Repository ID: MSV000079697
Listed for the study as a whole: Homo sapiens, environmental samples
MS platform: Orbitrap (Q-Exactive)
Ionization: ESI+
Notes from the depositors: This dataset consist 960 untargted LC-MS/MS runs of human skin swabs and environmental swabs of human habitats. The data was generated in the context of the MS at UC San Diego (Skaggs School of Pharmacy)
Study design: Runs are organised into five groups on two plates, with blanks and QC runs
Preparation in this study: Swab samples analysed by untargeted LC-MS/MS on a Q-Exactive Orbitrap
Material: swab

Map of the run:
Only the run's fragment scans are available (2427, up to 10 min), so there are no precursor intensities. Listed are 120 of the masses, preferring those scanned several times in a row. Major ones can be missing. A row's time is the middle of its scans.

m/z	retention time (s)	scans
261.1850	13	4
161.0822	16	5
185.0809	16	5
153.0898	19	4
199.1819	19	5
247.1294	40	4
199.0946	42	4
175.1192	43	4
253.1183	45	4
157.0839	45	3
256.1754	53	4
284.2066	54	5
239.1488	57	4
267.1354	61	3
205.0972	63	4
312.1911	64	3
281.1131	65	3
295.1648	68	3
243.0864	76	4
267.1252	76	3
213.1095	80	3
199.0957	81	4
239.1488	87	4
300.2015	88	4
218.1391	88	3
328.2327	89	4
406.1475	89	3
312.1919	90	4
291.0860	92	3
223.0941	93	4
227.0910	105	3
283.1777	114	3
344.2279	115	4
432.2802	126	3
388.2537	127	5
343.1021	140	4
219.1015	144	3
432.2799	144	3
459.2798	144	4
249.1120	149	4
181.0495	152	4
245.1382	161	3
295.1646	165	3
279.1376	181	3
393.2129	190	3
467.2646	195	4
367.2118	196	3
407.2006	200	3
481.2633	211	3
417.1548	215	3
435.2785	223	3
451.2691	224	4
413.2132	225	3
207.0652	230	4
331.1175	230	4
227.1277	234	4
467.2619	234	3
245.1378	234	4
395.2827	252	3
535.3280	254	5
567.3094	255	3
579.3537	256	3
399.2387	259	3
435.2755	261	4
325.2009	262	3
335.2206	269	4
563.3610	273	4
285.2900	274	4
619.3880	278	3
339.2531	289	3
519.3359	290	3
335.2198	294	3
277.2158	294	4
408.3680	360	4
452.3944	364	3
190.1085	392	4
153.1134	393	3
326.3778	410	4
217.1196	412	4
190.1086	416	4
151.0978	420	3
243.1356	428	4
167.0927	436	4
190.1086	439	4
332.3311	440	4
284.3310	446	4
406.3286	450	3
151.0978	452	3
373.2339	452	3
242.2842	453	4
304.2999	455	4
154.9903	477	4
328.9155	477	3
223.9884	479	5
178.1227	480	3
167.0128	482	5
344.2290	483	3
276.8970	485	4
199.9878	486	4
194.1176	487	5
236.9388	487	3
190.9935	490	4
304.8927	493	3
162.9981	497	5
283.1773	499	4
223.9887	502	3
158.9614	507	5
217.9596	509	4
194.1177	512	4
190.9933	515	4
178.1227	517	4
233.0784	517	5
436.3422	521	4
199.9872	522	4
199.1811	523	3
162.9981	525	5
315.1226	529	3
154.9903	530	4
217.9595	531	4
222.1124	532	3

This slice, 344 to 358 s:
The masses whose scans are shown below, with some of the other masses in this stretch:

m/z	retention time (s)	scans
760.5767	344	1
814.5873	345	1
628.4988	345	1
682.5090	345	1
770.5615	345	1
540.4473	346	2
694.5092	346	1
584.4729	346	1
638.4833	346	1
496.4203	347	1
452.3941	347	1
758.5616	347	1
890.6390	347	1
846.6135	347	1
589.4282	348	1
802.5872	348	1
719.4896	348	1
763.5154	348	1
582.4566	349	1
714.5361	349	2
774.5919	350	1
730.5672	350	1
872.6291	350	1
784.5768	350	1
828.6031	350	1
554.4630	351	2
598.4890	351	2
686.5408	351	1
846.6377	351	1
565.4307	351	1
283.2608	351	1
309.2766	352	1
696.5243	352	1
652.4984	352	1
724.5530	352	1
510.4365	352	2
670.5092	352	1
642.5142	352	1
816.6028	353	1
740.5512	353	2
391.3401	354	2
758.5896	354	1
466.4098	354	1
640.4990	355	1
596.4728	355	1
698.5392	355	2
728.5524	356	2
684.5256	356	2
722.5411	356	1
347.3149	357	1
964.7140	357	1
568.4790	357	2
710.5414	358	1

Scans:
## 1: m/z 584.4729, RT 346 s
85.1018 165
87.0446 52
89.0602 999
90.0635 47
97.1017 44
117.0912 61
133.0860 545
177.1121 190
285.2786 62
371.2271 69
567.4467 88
Tentatively CCCCCCCCCCCCCCOCCOCCOCCOCCOCCOCCOCCOCCO or a related isomer (C30H62O9, [M+NH4]+). Likely class: Organooxygen compounds.
Fragment ions:
- 567.4467 C30H63O9+
- 371.2271 C16H35O9+
- 285.2786 C18H37O2+
- 177.1121 C8H17O4+
- 133.0860 C6H13O3+
- 117.0912 C6H13O2+
- 97.1017 C7H13+
- 89.0602 C4H9O2+
- 87.0446 C4H7O2+
- 85.1018 C6H13+

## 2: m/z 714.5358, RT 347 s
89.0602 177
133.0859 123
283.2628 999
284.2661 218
Likely CCCCCCCCCCCCCCCC(=O)OCCOCCOCCOCCOCCOCCOCCOCCOCCOCCO or a close isomer (C36H72O12, [M+NH4]+). Likely class: Fatty Acyls.
Fragment ions:
- 283.2628 C18H35O2+
- 133.0859 C6H13O3+
- 89.0602 C4H9O2+

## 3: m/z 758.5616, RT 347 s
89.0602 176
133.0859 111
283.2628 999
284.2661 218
Likely CCCCCCCCCCCCCCCC(=O)OCCOCCOCCOCCOCCOCCOCCOCCOCCOCCOCCO or a close isomer (C38H76O13, [M+NH4]+). Likely class: Fatty Acyls.
Fragment ions:
- 283.2628 C18H35O2+
- 133.0859 C6H13O3+
- 89.0602 C4H9O2+

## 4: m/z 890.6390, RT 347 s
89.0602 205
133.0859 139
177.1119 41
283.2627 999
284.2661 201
Likely CCCCCCCCCCCCCCCC(=O)OCCOCCOCCOCCOCCOCCOCCOCCOCCOCCOCCOCCOCCOCCO or a close isomer (C44H88O16, [M+NH4]+).
Fragment ions:
- 283.2627 C18H35O2+
- 177.1119 C8H17O4+
- 133.0859 C6H13O3+
- 89.0602 C4H9O2+

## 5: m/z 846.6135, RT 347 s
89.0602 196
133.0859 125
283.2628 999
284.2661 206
Likely CCCCCCCCCCCCCCCC(=O)OCCOCCOCCOCCOCCOCCOCCOCCOCCOCCOCCOCCOCCO or a close isomer (C42H84O15, [M+NH4]+). Likely class: Fatty Acyls.
Fragment ions:
- 283.2628 C18H35O2+
- 133.0859 C6H13O3+
- 89.0602 C4H9O2+

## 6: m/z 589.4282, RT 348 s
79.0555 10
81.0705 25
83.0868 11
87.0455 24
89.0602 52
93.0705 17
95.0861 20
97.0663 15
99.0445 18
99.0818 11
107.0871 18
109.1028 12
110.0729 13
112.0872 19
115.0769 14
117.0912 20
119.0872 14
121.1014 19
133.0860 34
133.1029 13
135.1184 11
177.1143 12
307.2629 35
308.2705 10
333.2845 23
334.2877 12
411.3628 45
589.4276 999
Comes out with scan 1, and the two masses fit one molecule, C30H62O9, as [M+NH4]+ there and [M+Na]+ here. Without that clue: Small ions: 121.1014 C9H13+, 99.0445 C5H7O2+, 95.0861 C7H11+, 93.0705 C7H9+, 89.0602 C4H9O2+, 81.0705 C6H9+. Commonly read as 89.0602 (polyethylene glycol unit), though other structures fit.

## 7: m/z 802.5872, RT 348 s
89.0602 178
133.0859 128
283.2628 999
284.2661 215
Likely CCCCCCCCCCCCCCCC(=O)OCCOCCOCCOCCOCCOCCOCCOCCOCCOCCOCCOCCO or a close isomer (C40H80O14, [M+NH4]+). Likely class: Fatty Acyls.
Fragment ions:
- 283.2628 C18H35O2+
- 133.0859 C6H13O3+
- 89.0602 C4H9O2+

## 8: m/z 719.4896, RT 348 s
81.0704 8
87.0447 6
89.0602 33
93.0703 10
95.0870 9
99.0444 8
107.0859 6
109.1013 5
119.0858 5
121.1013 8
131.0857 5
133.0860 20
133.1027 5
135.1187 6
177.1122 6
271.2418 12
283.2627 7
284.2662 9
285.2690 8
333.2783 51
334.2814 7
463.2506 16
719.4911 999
Elutes with scan 2, and the two masses fit one molecule, C36H72O12, as [M+NH4]+ there and [M+Na]+ here. Tentatively CCCCCCCCCCCCCCCC(=O)OCCOCCOCCOCCOCCOCCOCCOCCOCCOCCO or a related isomer (C36H72O12, [M+Na]+). Likely class: Fatty Acyls. Another ion of the same compound would help confirm this.
Fragment ions:
- 719.4911 C36H72NaO12+ precursor
- 463.2506 C20H40NaO10+
- 283.2627 C18H35O2+
- 271.2418 C20H31+
- 177.1122 C8H17O4+
- 133.0860 C6H13O3+
- 131.0857 C10H11+
- 121.1013 C9H13+
- 119.0858 C9H11+
- 109.1013 C8H13+
- 107.0859 C8H11+
- 99.0444 C5H7O2+
- 93.0703 C7H9+
- 89.0602 C4H9O2+
- 87.0447 C4H7O2+
- 81.0704 C6H9+

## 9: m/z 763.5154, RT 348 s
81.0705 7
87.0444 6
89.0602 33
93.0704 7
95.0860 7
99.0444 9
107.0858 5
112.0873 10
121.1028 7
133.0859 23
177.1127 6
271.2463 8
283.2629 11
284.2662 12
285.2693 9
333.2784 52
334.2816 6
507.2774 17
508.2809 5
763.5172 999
Comes out with scan 3, and together they fit one molecule, C38H76O13, as [M+NH4]+ there and [M+Na]+ here. The ion is then C38H76NaO13+.
Fragment ions:
- 763.5172 C38H76NaO13+ precursor
- 507.2774 C22H44NaO11+
- 283.2629 C18H35O2+
- 177.1127 C8H17O4+
- 133.0859 C6H13O3+
- 107.0858 C8H11+
- 99.0444 C5H7O2+
- 95.0860 C7H11+
- 93.0704 C7H9+
- 89.0602 C4H9O2+
- 87.0444 C4H7O2+
- 81.0705 C6H9+

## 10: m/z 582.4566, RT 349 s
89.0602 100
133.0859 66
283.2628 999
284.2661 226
Likely CCCCCCCCCCCCCCCC(=O)OCCOCCOCCOCCOCCOCCOCCO or a close isomer (C30H60O9, [M+NH4]+). Likely class: Fatty Acyls.
Fragment ions:
- 283.2628 C18H35O2+
- 133.0859 C6H13O3+
- 89.0602 C4H9O2+

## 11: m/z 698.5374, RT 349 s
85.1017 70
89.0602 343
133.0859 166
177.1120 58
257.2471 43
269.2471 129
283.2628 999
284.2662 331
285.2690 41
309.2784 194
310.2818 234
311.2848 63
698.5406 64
C36H76NO11+; most likely C36H72O11 as [M+NH4]+. No structure assigned. Likely class: Fatty Acyls.
Fragment ions:
- 698.5406 C36H76NO11+ precursor
- 309.2784 C20H37O2+
- 283.2628 C18H35O2+
- 269.2471 C17H33O2+
- 257.2471 C16H33O2+
- 177.1120 C8H17O4+
- 133.0859 C6H13O3+
- 89.0602 C4H9O2+
- 85.1017 C6H13+

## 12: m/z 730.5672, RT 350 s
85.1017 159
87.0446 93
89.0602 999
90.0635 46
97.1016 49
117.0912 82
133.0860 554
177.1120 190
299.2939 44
Tentatively CCCCCCCCCCCCCCCOCCOCCOCCOCCOCCOCCOCCOCCOCCOCCOCCO or a related isomer (C37H76O12, [M+NH4]+). Likely class: Organooxygen compounds.
Structure candidates for C37H76O12 [M+NH4]+, most likely first:
- CCCCCCCCCCCCCCCOCCOCCOCCOCCOCCOCCOCCOCCOCCOCCOCCO (0.41)
- something else (0.59)
Fragment ions:
- 299.2939 C19H39O2+
- 177.1120 C8H17O4+
- 133.0860 C6H13O3+
- 117.0912 C6H13O2+
- 97.1016 C7H13+
- 89.0602 C4H9O2+
- 87.0446 C4H7O2+
- 85.1017 C6H13+

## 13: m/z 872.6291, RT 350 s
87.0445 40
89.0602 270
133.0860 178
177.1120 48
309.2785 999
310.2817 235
C44H90NO15+; most likely C44H86O15 as [M+NH4]+. No structure assigned.
Structure candidates for C44H86O15 [M+NH4]+, most likely first:
- CCCCCCCCC=CCCCCCCCC(=O)OCCOCCOCCOCCOCCOCCOCCOCCOCCOCCOCCOCCOCCO (in silico) (0.20)
- something else (0.80)
Fragment ions:
- 309.2785 C20H37O2+
- 177.1120 C8H17O4+
- 133.0860 C6H13O3+
- 89.0602 C4H9O2+
- 87.0445 C4H7O2+

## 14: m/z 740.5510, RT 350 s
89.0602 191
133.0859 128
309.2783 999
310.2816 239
C38H78NO12+; most likely C38H74O12 as [M+NH4]+. No structure assigned. Likely class: Fatty Acyls.
Structure candidates for C38H74O12 [M+NH4]+, most likely first:
- CCCCCCCCC=CCCCCCCCC(=O)OCCOCCOCCOCCOCCOCCOCCOCCOCCOCCO (in silico) (0.22)
- something else (0.78)
Fragment ions:
- 309.2783 C20H37O2+
- 133.0859 C6H13O3+
- 89.0602 C4H9O2+

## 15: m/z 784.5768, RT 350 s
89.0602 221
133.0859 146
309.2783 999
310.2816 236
C40H82NO13+; most likely C40H78O13 as [M+NH4]+. No structure assigned.
Structure candidates for C40H78O13 [M+NH4]+, most likely first:
- CCCCCCCCC=CCCCCCCCC(=O)OCCOCCOCCOCCOCCOCCOCCOCCOCCOCCOCCO (in silico) (0.20)
- something else (0.80)
Fragment ions:
- 309.2783 C20H37O2+
- 133.0859 C6H13O3+
- 89.0602 C4H9O2+

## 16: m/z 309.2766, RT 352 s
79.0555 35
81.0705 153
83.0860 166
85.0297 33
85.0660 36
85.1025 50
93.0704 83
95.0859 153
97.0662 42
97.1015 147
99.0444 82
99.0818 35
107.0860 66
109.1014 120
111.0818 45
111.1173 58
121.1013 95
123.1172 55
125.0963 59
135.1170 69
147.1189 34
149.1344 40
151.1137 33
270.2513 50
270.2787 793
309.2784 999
The ion is C20H37O2+. May be an in-source fragment.
Fragment ions:
- 309.2784 C20H37O2+ precursor
- 135.1170 C10H15+
- 125.0963 C8H13O+
- 123.1172 C9H15+
- 121.1013 C9H13+
- 111.1173 C8H15+
- 109.1014 C8H13+
- 107.0860 C8H11+
- 99.0444 C5H7O2+
- 97.1015 C7H13+
- 95.0859 C7H11+
- 93.0704 C7H9+
- 83.0860 C6H11+
- 81.0705 C6H9+

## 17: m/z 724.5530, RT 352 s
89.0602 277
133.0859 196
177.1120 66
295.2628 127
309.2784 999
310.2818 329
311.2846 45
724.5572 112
C38H78NO11+; most likely C38H74O11 as [M+NH4]+. No structure assigned.
Structure candidates for C38H74O11 [M+NH4]+, most likely first:
- CCCCCCCCC=CCCCCCCCC(=O)OCCOCCOCCOCCOCCOCCOCCOCCOCCOCC (in silico) (0.18)
- something else (0.82)
Fragment ions:
- 724.5572 C38H78NO11+ precursor
- 309.2784 C20H37O2+
- 295.2628 C19H35O2+

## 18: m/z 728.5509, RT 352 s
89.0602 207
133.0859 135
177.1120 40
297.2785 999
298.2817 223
C37H78NO12+; most likely C37H74O12 as [M+NH4]+. No structure assigned.
Structure candidates for C37H74O12 [M+NH4]+, most likely first:
- CCCCCCCCCCCCCCCCC(=O)OCCOCCOCCOCCOCCOCCOCCOCCOCCOCCO (in silico) (0.19)
- something else (0.81)
Fragment ions:
- 297.2785 C19H37O2+
- 177.1120 C8H17O4+
- 133.0859 C6H13O3+
- 89.0602 C4H9O2+

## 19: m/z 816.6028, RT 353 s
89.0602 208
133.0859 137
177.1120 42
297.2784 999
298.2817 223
C41H86NO14+; most likely C41H82O14 as [M+NH4]+. No structure assigned.
Structure candidates for C41H82O14 [M+NH4]+, most likely first:
- CCCCCCCCCCCCCCCCC(=O)OCCOCCOCCOCCOCCOCCOCCOCCOCCOCCOCCOCCO (in silico) (0.19)
- something else (0.81)
Fragment ions:
- 297.2784 C19H37O2+
- 177.1120 C8H17O4+
- 133.0859 C6H13O3+
- 89.0602 C4H9O2+

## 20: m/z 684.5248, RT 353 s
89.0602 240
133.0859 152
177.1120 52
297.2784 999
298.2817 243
Tentatively CCCCCCCCCCCCCCCC(=O)OCCOCCOCCOCCOCCOCCOCCOCCOCCOC or a related isomer (C35H70O11, [M+NH4]+). A better scan would help confirm this.
Fragment ions:
- 297.2784 C19H37O2+
- 177.1120 C8H17O4+
- 133.0859 C6H13O3+
- 89.0602 C4H9O2+

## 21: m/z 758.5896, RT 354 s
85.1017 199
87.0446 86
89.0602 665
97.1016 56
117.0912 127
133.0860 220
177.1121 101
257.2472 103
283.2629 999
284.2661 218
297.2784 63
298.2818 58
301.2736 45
Small ions: 97.1016 C7H13+, 89.0602 C4H9O2+, 87.0446 C4H7O2+, 85.1017 C6H13+. Commonly read as 89.0602 (polyethylene glycol unit), though other structures fit.

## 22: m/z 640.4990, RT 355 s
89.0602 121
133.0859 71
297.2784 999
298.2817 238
C33H70NO10+; most likely C33H66O10 as [M+NH4]+. No structure assigned. Likely class: Fatty Acyls.
Structure candidates for C33H66O10 [M+NH4]+, most likely first:
- CCCCCCCCCCCCCCCCC(=O)OCCOCCOCCOCCOCCOCCOCCOCCO (in silico) (0.20)
- something else (0.80)
Fragment ions:
- 297.2784 C19H37O2+
- 133.0859 C6H13O3+
- 89.0602 C4H9O2+

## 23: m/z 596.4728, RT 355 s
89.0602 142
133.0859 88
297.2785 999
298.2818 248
C31H66NO9+; most likely C31H62O9 as [M+NH4]+. No structure assigned. Likely class: Fatty Acyls.
Structure candidates for C31H62O9 [M+NH4]+, most likely first:
- CCCCCCCCCCCCCCCCC(=O)OCCOCCOCCOCCOCCOCCOCCO (in silico) (0.20)
- something else (0.80)
Fragment ions:
- 297.2785 C19H37O2+

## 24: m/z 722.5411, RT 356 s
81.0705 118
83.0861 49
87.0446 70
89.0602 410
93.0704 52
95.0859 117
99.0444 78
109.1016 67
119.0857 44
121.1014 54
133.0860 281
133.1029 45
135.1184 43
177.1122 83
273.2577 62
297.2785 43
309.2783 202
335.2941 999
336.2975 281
Ion formula probably C36H77NNaO11+. Another ion of the same compound would help confirm this.
Fragment ions:
- 297.2785 C19H37O2+
- 273.2577 C20H33+
- 177.1122 C8H17O4+
- 133.0860 C6H13O3+
- 121.1014 C9H13+
- 119.0857 C9H11+
- 109.1016 C8H13+
- 99.0444 C5H7O2+
- 95.0859 C7H11+
- 93.0704 C7H9+
- 89.0602 C4H9O2+
- 87.0446 C4H7O2+
- 83.0861 C6H11+
- 81.0705 C6H9+

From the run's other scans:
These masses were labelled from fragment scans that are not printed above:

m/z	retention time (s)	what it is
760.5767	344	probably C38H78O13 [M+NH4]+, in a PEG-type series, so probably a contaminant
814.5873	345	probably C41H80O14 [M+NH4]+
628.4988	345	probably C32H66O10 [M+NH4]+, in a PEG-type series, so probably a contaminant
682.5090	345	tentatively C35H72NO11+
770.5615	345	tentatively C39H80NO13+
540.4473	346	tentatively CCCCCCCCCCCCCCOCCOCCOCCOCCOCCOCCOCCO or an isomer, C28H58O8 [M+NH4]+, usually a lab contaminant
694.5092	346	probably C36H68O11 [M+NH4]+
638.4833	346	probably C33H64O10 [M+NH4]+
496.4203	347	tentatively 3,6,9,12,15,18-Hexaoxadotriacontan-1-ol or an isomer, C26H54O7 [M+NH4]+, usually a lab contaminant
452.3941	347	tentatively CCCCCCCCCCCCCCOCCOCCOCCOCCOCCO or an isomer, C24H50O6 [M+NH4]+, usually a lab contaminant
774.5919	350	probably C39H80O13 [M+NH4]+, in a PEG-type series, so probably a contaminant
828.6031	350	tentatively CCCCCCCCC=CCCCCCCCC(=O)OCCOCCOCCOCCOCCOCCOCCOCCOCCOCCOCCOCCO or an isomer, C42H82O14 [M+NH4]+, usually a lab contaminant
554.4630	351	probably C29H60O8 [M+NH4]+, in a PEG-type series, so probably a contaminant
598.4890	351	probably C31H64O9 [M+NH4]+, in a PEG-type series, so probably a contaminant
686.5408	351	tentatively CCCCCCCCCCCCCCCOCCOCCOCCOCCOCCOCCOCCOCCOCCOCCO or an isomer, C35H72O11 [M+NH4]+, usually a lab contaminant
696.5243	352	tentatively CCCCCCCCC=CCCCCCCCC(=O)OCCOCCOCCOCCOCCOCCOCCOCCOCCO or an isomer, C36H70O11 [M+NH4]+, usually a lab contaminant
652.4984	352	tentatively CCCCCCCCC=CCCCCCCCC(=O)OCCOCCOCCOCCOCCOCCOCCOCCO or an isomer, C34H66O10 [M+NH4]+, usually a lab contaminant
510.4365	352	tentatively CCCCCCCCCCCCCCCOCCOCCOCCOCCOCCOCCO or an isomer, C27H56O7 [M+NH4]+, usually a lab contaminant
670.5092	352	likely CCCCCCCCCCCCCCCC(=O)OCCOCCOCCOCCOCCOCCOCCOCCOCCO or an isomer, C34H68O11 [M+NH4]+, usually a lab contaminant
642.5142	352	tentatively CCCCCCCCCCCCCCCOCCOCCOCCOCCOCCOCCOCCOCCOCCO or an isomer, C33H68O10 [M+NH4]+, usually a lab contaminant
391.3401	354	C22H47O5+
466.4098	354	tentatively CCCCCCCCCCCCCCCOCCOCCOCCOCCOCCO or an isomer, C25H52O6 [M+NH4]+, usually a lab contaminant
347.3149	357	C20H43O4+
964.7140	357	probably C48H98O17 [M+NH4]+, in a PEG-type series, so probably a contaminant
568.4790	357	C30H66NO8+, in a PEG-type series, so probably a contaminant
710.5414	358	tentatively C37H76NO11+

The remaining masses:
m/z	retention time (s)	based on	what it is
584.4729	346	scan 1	tentatively CCCCCCCCCCCCCCOCCOCCOCCOCCOCCOCCOCCOCCO or an isomer, C30H62O9 [M+NH4]+, usually a lab contaminant
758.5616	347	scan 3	likely CCCCCCCCCCCCCCCC(=O)OCCOCCOCCOCCOCCOCCOCCOCCOCCOCCOCCO or an isomer, C38H76O13 [M+NH4]+, usually a lab contaminant
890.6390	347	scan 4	likely CCCCCCCCCCCCCCCC(=O)OCCOCCOCCOCCOCCOCCOCCOCCOCCOCCOCCOCCOCCOCCO or an isomer, C44H88O16 [M+NH4]+, usually a lab contaminant
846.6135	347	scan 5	likely CCCCCCCCCCCCCCCC(=O)OCCOCCOCCOCCOCCOCCOCCOCCOCCOCCOCCOCCOCCO or an isomer, C42H84O15 [M+NH4]+, usually a lab contaminant
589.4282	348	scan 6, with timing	probably [M+Na]+ of the molecule that gives 584.4729 (tentatively CCCCCCCCCCCCCCOCCOCCOCCOCCOCCOCCOCCOCCO or an isomer), usually a lab contaminant
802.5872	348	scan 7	likely CCCCCCCCCCCCCCCC(=O)OCCOCCOCCOCCOCCOCCOCCOCCOCCOCCOCCOCCO or an isomer, C40H80O14 [M+NH4]+, usually a lab contaminant
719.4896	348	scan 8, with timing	probably [M+Na]+ of the molecule that gives 714.5361 (C36H72O12), usually a lab contaminant
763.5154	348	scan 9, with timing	probably [M+Na]+ of the molecule that gives 758.5616 (C38H76O13), usually a lab contaminant
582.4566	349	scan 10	likely CCCCCCCCCCCCCCCC(=O)OCCOCCOCCOCCOCCOCCOCCO or an isomer, C30H60O9 [M+NH4]+, usually a lab contaminant
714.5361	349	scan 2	likely CCCCCCCCCCCCCCCC(=O)OCCOCCOCCOCCOCCOCCOCCOCCOCCOCCO or an isomer, C36H72O12 [M+NH4]+, usually a lab contaminant
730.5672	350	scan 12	tentatively CCCCCCCCCCCCCCCOCCOCCOCCOCCOCCOCCOCCOCCOCCOCCOCCO or an isomer, C37H76O12 [M+NH4]+, usually a lab contaminant
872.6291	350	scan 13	probably C44H86O15 [M+NH4]+
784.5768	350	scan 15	probably C40H78O13 [M+NH4]+
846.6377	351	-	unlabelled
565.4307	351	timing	probably [M+H]+ of the molecule that gives 582.4566 (likely CCCCCCCCCCCCCCCC(=O)OCCOCCOCCOCCOCCOCCOCCO or an isomer), usually a lab contaminant
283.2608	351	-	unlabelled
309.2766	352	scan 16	C20H37O2+
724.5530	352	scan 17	probably C38H74O11 [M+NH4]+
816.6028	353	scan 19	probably C41H82O14 [M+NH4]+
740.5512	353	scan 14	probably C38H74O12 [M+NH4]+
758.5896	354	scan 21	unlabelled
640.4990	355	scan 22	probably C33H66O10 [M+NH4]+
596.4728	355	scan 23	probably C31H62O9 [M+NH4]+
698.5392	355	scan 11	probably C36H72O11 [M+NH4]+
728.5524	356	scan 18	probably C37H74O12 [M+NH4]+
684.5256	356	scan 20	tentatively CCCCCCCCCCCCCCCC(=O)OCCOCCOCCOCCOCCOCCOCCOCCOCCOC or an isomer, C35H70O11 [M+NH4]+, usually a lab contaminant
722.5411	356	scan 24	tentatively C36H77NNaO11+

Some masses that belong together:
- At 346 s, 2 masses probably come from one molecule, tentatively CCCCCCCCCCCCCCOCCOCCOCCOCCOCCOCCOCCOCCO or an isomer (C30H62O9), usually a lab contaminant: 584.4729 [M+NH4]+ and 589.4282 [M+Na]+.
- At 347 s, 2 masses probably come from one molecule, likely CCCCCCCCCCCCCCCC(=O)OCCOCCOCCOCCOCCOCCOCCOCCOCCOCCOCCO or an isomer (C38H76O13), usually a lab contaminant: 758.5616 [M+NH4]+ and 763.5154 [M+Na]+.
- At 349 s, 2 masses probably come from one molecule, likely CCCCCCCCCCCCCCCC(=O)OCCOCCOCCOCCOCCOCCOCCO or an isomer (C30H60O9), usually a lab contaminant: 582.4566 [M+NH4]+ and 565.4307 [M+H]+.
- At 349 s, 2 masses probably come from one molecule, likely CCCCCCCCCCCCCCCC(=O)OCCOCCOCCOCCOCCOCCOCCOCCOCCOCCO or an isomer (C36H72O12), usually a lab contaminant: 714.5361 [M+NH4]+ and 719.4896 [M+Na]+.